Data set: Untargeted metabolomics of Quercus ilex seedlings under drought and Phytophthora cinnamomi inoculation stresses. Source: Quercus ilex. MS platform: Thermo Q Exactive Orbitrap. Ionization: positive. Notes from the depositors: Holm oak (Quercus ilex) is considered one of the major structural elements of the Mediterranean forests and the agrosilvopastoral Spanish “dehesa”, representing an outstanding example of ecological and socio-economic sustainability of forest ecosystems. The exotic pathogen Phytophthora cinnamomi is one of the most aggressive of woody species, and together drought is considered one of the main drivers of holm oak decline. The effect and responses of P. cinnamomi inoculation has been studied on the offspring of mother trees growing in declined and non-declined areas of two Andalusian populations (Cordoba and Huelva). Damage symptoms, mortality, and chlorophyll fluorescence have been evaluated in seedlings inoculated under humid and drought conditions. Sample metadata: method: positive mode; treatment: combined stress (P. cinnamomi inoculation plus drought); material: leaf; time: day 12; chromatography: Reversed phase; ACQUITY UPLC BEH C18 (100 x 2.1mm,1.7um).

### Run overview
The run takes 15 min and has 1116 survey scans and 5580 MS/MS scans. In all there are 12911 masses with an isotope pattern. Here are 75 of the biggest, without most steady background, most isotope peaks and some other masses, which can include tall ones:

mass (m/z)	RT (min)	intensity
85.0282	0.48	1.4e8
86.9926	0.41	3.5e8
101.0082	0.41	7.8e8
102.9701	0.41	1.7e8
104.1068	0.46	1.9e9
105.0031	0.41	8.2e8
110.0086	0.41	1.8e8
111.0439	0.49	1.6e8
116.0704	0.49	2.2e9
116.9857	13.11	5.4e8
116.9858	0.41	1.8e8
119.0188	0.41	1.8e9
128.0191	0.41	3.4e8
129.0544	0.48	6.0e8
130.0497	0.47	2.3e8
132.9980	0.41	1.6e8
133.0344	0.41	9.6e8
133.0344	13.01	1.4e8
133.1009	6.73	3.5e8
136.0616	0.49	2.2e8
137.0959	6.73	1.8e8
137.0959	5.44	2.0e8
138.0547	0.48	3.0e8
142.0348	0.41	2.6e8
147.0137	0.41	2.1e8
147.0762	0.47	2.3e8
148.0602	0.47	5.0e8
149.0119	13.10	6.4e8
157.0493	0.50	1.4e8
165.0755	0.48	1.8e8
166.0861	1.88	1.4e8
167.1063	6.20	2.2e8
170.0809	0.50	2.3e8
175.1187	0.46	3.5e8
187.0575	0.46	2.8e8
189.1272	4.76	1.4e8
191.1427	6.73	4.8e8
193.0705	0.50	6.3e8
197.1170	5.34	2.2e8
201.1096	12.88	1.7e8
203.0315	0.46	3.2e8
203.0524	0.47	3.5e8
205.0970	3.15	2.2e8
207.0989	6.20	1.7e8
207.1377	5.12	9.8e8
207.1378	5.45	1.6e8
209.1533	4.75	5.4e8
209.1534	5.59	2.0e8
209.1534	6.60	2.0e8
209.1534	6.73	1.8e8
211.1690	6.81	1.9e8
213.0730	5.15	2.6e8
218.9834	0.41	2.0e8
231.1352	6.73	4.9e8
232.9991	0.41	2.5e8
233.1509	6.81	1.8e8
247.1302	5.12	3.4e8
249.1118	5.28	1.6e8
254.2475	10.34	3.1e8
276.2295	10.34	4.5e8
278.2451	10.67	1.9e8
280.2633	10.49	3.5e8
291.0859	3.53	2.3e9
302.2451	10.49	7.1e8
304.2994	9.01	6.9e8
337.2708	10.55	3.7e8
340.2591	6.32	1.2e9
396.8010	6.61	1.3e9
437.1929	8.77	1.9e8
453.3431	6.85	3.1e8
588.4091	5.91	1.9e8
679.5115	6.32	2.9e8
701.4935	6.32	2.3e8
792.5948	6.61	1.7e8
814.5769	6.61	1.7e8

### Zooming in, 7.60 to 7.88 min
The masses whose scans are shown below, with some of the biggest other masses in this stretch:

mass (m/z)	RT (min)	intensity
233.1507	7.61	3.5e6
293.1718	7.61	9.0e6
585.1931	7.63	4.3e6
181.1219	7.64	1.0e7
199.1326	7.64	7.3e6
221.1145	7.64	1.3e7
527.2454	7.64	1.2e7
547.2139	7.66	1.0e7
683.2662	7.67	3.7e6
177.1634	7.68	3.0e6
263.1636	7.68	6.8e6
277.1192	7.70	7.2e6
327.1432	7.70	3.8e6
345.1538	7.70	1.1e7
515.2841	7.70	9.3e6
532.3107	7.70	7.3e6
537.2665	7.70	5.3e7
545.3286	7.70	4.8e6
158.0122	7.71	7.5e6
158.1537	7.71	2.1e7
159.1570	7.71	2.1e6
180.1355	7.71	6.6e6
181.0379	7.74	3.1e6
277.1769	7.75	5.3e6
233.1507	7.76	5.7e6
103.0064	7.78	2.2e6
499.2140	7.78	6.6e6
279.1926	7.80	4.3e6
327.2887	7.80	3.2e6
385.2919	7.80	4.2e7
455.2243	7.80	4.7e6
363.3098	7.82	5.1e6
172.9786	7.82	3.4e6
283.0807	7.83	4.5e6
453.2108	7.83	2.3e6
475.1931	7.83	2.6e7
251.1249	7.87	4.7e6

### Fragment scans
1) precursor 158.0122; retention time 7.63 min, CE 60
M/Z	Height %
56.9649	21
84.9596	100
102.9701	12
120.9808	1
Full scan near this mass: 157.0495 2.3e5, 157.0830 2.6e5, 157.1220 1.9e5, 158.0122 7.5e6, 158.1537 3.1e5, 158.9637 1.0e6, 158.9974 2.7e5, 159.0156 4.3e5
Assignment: Likely inorganic or metal-containing ion.

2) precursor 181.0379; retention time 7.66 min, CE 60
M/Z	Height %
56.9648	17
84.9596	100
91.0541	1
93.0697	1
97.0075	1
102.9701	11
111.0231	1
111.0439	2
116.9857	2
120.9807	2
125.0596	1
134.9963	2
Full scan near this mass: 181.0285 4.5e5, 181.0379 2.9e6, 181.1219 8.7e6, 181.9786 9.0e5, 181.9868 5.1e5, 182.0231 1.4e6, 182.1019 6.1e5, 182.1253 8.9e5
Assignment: Likely inorganic or metal-containing ion. The spectrum may be mixed.

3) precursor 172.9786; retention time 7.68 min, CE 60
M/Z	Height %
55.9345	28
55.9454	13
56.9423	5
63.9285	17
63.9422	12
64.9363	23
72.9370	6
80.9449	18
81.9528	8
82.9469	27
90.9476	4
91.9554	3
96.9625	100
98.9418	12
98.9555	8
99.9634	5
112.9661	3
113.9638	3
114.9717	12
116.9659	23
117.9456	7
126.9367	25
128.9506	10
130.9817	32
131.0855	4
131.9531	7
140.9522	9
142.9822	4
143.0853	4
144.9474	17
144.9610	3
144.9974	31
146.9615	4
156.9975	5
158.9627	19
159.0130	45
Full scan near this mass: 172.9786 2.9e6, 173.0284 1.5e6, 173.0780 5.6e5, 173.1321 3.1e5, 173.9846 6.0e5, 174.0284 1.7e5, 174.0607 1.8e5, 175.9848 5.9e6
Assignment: Likely inorganic or metal-containing ion.

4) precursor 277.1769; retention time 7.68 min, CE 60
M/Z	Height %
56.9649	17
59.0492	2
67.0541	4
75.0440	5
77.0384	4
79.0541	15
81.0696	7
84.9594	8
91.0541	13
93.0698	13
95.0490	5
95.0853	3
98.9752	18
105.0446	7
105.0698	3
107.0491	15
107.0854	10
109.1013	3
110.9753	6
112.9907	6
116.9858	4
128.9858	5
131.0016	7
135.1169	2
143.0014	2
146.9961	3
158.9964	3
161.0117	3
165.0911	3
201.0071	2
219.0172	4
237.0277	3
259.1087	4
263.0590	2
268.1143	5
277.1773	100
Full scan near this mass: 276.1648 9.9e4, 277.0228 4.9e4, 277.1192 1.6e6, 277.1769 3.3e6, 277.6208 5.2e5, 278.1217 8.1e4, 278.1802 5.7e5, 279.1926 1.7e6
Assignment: Ion formula C15H26NaO3+; adduct and structure open. May be an in-source fragment.

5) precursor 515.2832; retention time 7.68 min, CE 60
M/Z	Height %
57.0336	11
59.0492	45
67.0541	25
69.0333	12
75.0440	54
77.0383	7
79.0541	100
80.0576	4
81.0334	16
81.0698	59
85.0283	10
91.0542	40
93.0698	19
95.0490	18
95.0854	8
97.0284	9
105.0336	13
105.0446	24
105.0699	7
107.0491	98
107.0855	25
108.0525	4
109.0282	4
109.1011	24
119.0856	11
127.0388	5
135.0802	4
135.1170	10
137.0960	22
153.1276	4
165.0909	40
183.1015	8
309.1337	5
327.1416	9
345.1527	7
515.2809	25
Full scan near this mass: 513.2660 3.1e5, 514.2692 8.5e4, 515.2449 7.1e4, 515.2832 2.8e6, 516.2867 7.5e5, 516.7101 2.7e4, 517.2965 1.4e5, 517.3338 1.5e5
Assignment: Tentative composition C26H43O10+. Another ion of the same compound would help confirm this.
Peak formulas, by exact mass: m/z 57.0336 C3H5O+; m/z 59.0492 C3H7O+; m/z 67.0541 C5H7+; m/z 69.0333 C4H5O+; m/z 75.0440 C3H7O2+; m/z 77.0383 C6H5+; m/z 79.0541 C6H7+; m/z 81.0334 C5H5O+; m/z 81.0698 C6H9+; m/z 85.0283 C4H5O2+; m/z 91.0542 C7H7+; m/z 93.0698 C7H9+; m/z 95.0490 C6H7O+; m/z 95.0854 C7H11+; m/z 97.0284 C5H5O2+; m/z 105.0336 C7H5O+; m/z 105.0699 C8H9+; m/z 107.0491 C7H7O+; m/z 107.0855 C8H11+; m/z 109.1011 C8H13+; m/z 119.0856 C9H11+; m/z 127.0388 C6H7O3+; m/z 135.1170 C10H15+; m/z 137.0960 C9H13O+; m/z 165.0909 C10H13O2+; m/z 183.1015 C10H15O3+; m/z 309.1337 C16H21O6+; m/z 515.2809 precursor

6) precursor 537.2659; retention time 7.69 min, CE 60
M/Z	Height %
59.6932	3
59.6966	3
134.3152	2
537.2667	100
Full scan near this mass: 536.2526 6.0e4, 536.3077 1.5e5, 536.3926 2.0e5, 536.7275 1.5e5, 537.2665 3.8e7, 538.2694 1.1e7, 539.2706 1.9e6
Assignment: Appears at about the same time as scan 5, and the two masses fit one molecule, C26H42O10, as [M+H]+ there and [M+Na]+ here. The ion is then C26H42NaO10+.

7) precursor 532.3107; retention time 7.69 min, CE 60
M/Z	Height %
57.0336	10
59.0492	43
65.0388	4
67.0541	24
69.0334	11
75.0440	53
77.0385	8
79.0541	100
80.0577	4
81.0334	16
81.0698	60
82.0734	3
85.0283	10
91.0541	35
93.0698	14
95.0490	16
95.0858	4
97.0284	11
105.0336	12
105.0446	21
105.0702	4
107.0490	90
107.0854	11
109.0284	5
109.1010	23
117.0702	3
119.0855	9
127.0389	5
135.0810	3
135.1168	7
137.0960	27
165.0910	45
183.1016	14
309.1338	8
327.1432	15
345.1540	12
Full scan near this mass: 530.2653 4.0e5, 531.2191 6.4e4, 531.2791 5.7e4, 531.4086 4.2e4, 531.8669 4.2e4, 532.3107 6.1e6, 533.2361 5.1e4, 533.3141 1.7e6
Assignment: Comes out with scan 5, and the two masses fit one molecule, C26H42O10, as [M+H]+ there and [M+NH4]+ here. So this ion is probably C26H46NO10+.
Peak formulas, by exact mass: m/z 57.0336 C3H5O+; m/z 59.0492 C3H7O+; m/z 67.0541 C5H7+; m/z 69.0334 C4H5O+; m/z 75.0440 C3H7O2+; m/z 77.0385 C6H5+; m/z 79.0541 C6H7+; m/z 81.0334 C5H5O+; m/z 81.0698 C6H9+; m/z 85.0283 C4H5O2+; m/z 91.0541 C7H7+; m/z 93.0698 C7H9+; m/z 95.0490 C6H7O+; m/z 97.0284 C5H5O2+; m/z 105.0336 C7H5O+; m/z 105.0702 C8H9+; m/z 107.0490 C7H7O+; m/z 107.0854 C8H11+; m/z 109.0284 C6H5O2+; m/z 109.1010 C8H13+; m/z 119.0855 C9H11+; m/z 127.0389 C6H7O3+; m/z 135.1168 C10H15+; m/z 137.0960 C9H13O+; m/z 165.0910 C10H13O2+; m/z 183.1016 C10H15O3+; m/z 327.1432 C16H23O7+; m/z 345.1540 C16H25O8+

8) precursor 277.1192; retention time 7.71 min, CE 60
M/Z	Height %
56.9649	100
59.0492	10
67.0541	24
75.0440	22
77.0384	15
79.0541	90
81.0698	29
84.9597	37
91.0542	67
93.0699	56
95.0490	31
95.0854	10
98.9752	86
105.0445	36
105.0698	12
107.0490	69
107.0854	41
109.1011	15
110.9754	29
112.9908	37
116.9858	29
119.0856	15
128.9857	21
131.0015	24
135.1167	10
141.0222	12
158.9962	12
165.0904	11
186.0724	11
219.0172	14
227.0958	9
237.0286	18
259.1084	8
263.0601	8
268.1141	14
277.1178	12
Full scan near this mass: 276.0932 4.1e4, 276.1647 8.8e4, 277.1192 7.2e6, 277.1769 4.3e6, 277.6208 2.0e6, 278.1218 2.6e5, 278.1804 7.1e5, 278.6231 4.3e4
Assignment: Fragments with one fitting formula: 135.1167 C10H15+, 119.0856 C9H11+, 109.1011 C8H13+, 107.0854 C8H11+, 107.0490 C7H7O+, 105.0698 C8H9+, 105.0445 C6H5N2+, 95.0854 C7H11+, 95.0490 C6H7O+, 93.0699 C7H9+, 91.0542 C7H7+, 81.0698 C6H9+, 79.0541 C6H7+, 77.0384 C6H5+, 75.0440 C3H7O2+, 67.0541 C5H7+, 59.0492 C3H7O+. Possible markers: 91.0542 (benzyl or tropylium).

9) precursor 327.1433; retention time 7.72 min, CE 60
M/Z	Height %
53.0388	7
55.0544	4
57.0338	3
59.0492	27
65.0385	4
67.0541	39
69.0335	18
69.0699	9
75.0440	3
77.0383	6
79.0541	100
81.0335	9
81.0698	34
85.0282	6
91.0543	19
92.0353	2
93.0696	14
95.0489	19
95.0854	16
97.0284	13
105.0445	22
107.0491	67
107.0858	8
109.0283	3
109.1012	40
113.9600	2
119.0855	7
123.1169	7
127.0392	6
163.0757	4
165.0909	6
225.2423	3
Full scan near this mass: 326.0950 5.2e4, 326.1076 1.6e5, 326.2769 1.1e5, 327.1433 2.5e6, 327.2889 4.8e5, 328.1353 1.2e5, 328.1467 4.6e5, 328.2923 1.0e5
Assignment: C16H23O7+; most likely C16H22O7 as [M+H]+. No structure assigned.
Peak formulas, by exact mass: m/z 53.0388 C4H5+; m/z 55.0544 C4H7+; m/z 59.0492 C3H7O+; m/z 67.0541 C5H7+; m/z 69.0335 C4H5O+; m/z 69.0699 C5H9+; m/z 77.0383 C6H5+; m/z 79.0541 C6H7+; m/z 81.0335 C5H5O+; m/z 81.0698 C6H9+; m/z 85.0282 C4H5O2+; m/z 91.0543 C7H7+; m/z 93.0696 C7H9+; m/z 95.0489 C6H7O+; m/z 95.0854 C7H11+; m/z 97.0284 C5H5O2+; m/z 107.0491 C7H7O+; m/z 107.0858 C8H11+; m/z 109.1012 C8H13+; m/z 119.0855 C9H11+; m/z 123.1169 C9H15+; m/z 127.0392 C6H7O3+; m/z 165.0909 C10H13O2+

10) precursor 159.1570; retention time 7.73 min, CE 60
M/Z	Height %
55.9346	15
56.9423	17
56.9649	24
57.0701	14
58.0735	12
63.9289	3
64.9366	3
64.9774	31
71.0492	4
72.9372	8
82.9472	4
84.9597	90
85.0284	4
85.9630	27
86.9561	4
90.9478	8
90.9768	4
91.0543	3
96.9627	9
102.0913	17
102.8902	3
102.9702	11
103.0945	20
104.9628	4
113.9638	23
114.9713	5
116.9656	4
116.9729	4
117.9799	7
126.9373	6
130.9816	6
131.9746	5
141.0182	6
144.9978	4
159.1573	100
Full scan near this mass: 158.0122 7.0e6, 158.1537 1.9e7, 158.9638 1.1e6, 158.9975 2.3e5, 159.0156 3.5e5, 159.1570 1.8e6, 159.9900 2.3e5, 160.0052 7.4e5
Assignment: Unknown. The spectrum may be mixed.

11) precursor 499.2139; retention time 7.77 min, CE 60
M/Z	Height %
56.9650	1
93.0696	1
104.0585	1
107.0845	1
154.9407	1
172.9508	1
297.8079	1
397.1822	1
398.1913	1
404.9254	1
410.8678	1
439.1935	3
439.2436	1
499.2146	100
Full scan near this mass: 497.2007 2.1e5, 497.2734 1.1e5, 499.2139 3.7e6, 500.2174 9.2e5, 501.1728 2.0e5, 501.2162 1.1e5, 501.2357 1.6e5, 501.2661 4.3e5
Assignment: Precursor loses C2H4O2 to 439.1935. Fragments with one fitting formula: 93.0696 C7H9+.

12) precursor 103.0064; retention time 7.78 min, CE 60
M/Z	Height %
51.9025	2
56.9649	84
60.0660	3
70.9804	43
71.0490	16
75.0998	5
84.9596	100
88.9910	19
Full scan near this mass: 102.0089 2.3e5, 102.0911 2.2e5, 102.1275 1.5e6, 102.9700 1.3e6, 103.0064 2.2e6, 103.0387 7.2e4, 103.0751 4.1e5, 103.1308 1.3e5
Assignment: Likely inorganic or metal-containing ion.

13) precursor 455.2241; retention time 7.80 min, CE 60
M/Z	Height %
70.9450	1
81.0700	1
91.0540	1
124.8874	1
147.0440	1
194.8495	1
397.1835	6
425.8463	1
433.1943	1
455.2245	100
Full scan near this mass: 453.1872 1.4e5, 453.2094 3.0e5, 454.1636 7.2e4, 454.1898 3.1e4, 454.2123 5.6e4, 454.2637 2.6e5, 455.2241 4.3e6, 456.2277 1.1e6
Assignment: Formula candidates: C21H36NaO9+ 0.50. The first would be C21H36O9 as [M+Na]+. Assuming C21H36NaO9+: fragments: 397.1835 C18H30NaO8+, 147.0440 C9H7O2+, 91.0540 C7H7+, 81.0700 C6H9+.

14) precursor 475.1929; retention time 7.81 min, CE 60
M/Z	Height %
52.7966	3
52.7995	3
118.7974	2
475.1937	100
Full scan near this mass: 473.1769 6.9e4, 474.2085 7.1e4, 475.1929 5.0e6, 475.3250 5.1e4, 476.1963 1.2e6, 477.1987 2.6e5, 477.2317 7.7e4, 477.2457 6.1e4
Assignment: Tentative composition C23H32NaO9+. Another ion of the same compound would help confirm this.

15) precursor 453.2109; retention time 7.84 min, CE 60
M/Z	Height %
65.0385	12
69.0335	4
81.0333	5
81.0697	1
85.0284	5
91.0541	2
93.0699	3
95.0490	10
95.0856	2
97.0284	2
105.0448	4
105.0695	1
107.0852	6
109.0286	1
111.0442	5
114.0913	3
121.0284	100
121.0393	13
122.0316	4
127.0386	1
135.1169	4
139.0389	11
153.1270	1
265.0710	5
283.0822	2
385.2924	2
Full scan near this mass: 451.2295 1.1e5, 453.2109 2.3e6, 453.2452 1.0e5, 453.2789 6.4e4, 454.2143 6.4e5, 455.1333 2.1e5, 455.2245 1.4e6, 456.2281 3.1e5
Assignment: Tentative composition C23H33O9+.
Peak formulas, by exact mass: m/z 65.0385 C5H5+; m/z 69.0335 C4H5O+; m/z 81.0333 C5H5O+; m/z 85.0284 C4H5O2+; m/z 95.0490 C6H7O+; m/z 107.0852 C8H11+; m/z 111.0442 C6H7O2+; m/z 121.0284 C7H5O2+; m/z 139.0389 C7H7O3+; m/z 265.0710 C13H13O6+

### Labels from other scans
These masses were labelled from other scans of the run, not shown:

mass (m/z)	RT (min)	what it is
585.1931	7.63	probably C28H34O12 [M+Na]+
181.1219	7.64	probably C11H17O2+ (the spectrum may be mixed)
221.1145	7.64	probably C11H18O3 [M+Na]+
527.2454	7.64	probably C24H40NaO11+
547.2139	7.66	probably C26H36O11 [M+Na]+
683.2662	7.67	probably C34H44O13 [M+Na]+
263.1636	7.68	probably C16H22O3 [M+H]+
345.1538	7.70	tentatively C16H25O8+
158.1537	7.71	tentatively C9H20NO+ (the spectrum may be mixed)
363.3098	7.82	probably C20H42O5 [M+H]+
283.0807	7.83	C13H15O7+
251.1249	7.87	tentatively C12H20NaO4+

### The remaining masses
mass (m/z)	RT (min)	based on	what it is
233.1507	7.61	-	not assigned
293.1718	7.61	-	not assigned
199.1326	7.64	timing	probably [M+H]+ of the molecule that gives 221.1145 (C11H18O3)
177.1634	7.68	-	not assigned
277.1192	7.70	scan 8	not assigned
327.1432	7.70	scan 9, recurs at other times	probably C16H22O7 [M+H]+ (perhaps background, or a peak's tail)
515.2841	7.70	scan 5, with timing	probably [M+H]+ of the molecule that gives 537.2665 (tentatively C26H42O10)
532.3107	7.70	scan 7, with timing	probably [M+NH4]+ of the molecule that gives 537.2665 (tentatively C26H42O10)
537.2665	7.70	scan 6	tentatively C26H42NaO10+, which with 515.2841 and 532.3107 fits [M+Na]+ of C26H42O10
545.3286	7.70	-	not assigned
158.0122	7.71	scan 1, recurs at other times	probably an inorganic or metal-containing ion (perhaps background, or a peak's tail)
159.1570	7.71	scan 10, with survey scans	probably an isotope peak of 158.1537
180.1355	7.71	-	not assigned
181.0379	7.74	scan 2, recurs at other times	probably an inorganic or metal-containing ion (perhaps background, or a peak's tail)
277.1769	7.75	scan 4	probably C15H26NaO3+
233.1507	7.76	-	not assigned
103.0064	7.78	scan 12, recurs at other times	probably an inorganic or metal-containing ion (perhaps background, or a peak's tail)
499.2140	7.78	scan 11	not assigned
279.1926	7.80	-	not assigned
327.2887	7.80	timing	probably [M+H-2H2O]+ of the molecule that gives 363.3098 (C20H42O5)
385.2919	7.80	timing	probably [M+Na]+ of the molecule that gives 363.3098 (C20H42O5)
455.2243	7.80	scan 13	not assigned
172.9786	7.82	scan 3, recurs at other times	probably an inorganic or metal-containing ion (perhaps background, or a peak's tail)
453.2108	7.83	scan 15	tentatively C23H33O9+
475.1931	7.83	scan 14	tentatively C23H32NaO9+

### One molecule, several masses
- At 7.64 min, 2 masses probably come from one molecule, C11H18O3: 221.1145 [M+Na]+ and 199.1326 [M+H]+.
- At 7.70 min, 3 masses probably come from one molecule, C26H42O10: 537.2665 [M+Na]+, 515.2841 [M+H]+ and 532.3107 [M+NH4]+.
- At 7.82 min, 3 masses probably come from one molecule, C20H42O5: 363.3098 [M+H]+, 385.2919 [M+Na]+ and 327.2887 [M+H-2H2O]+.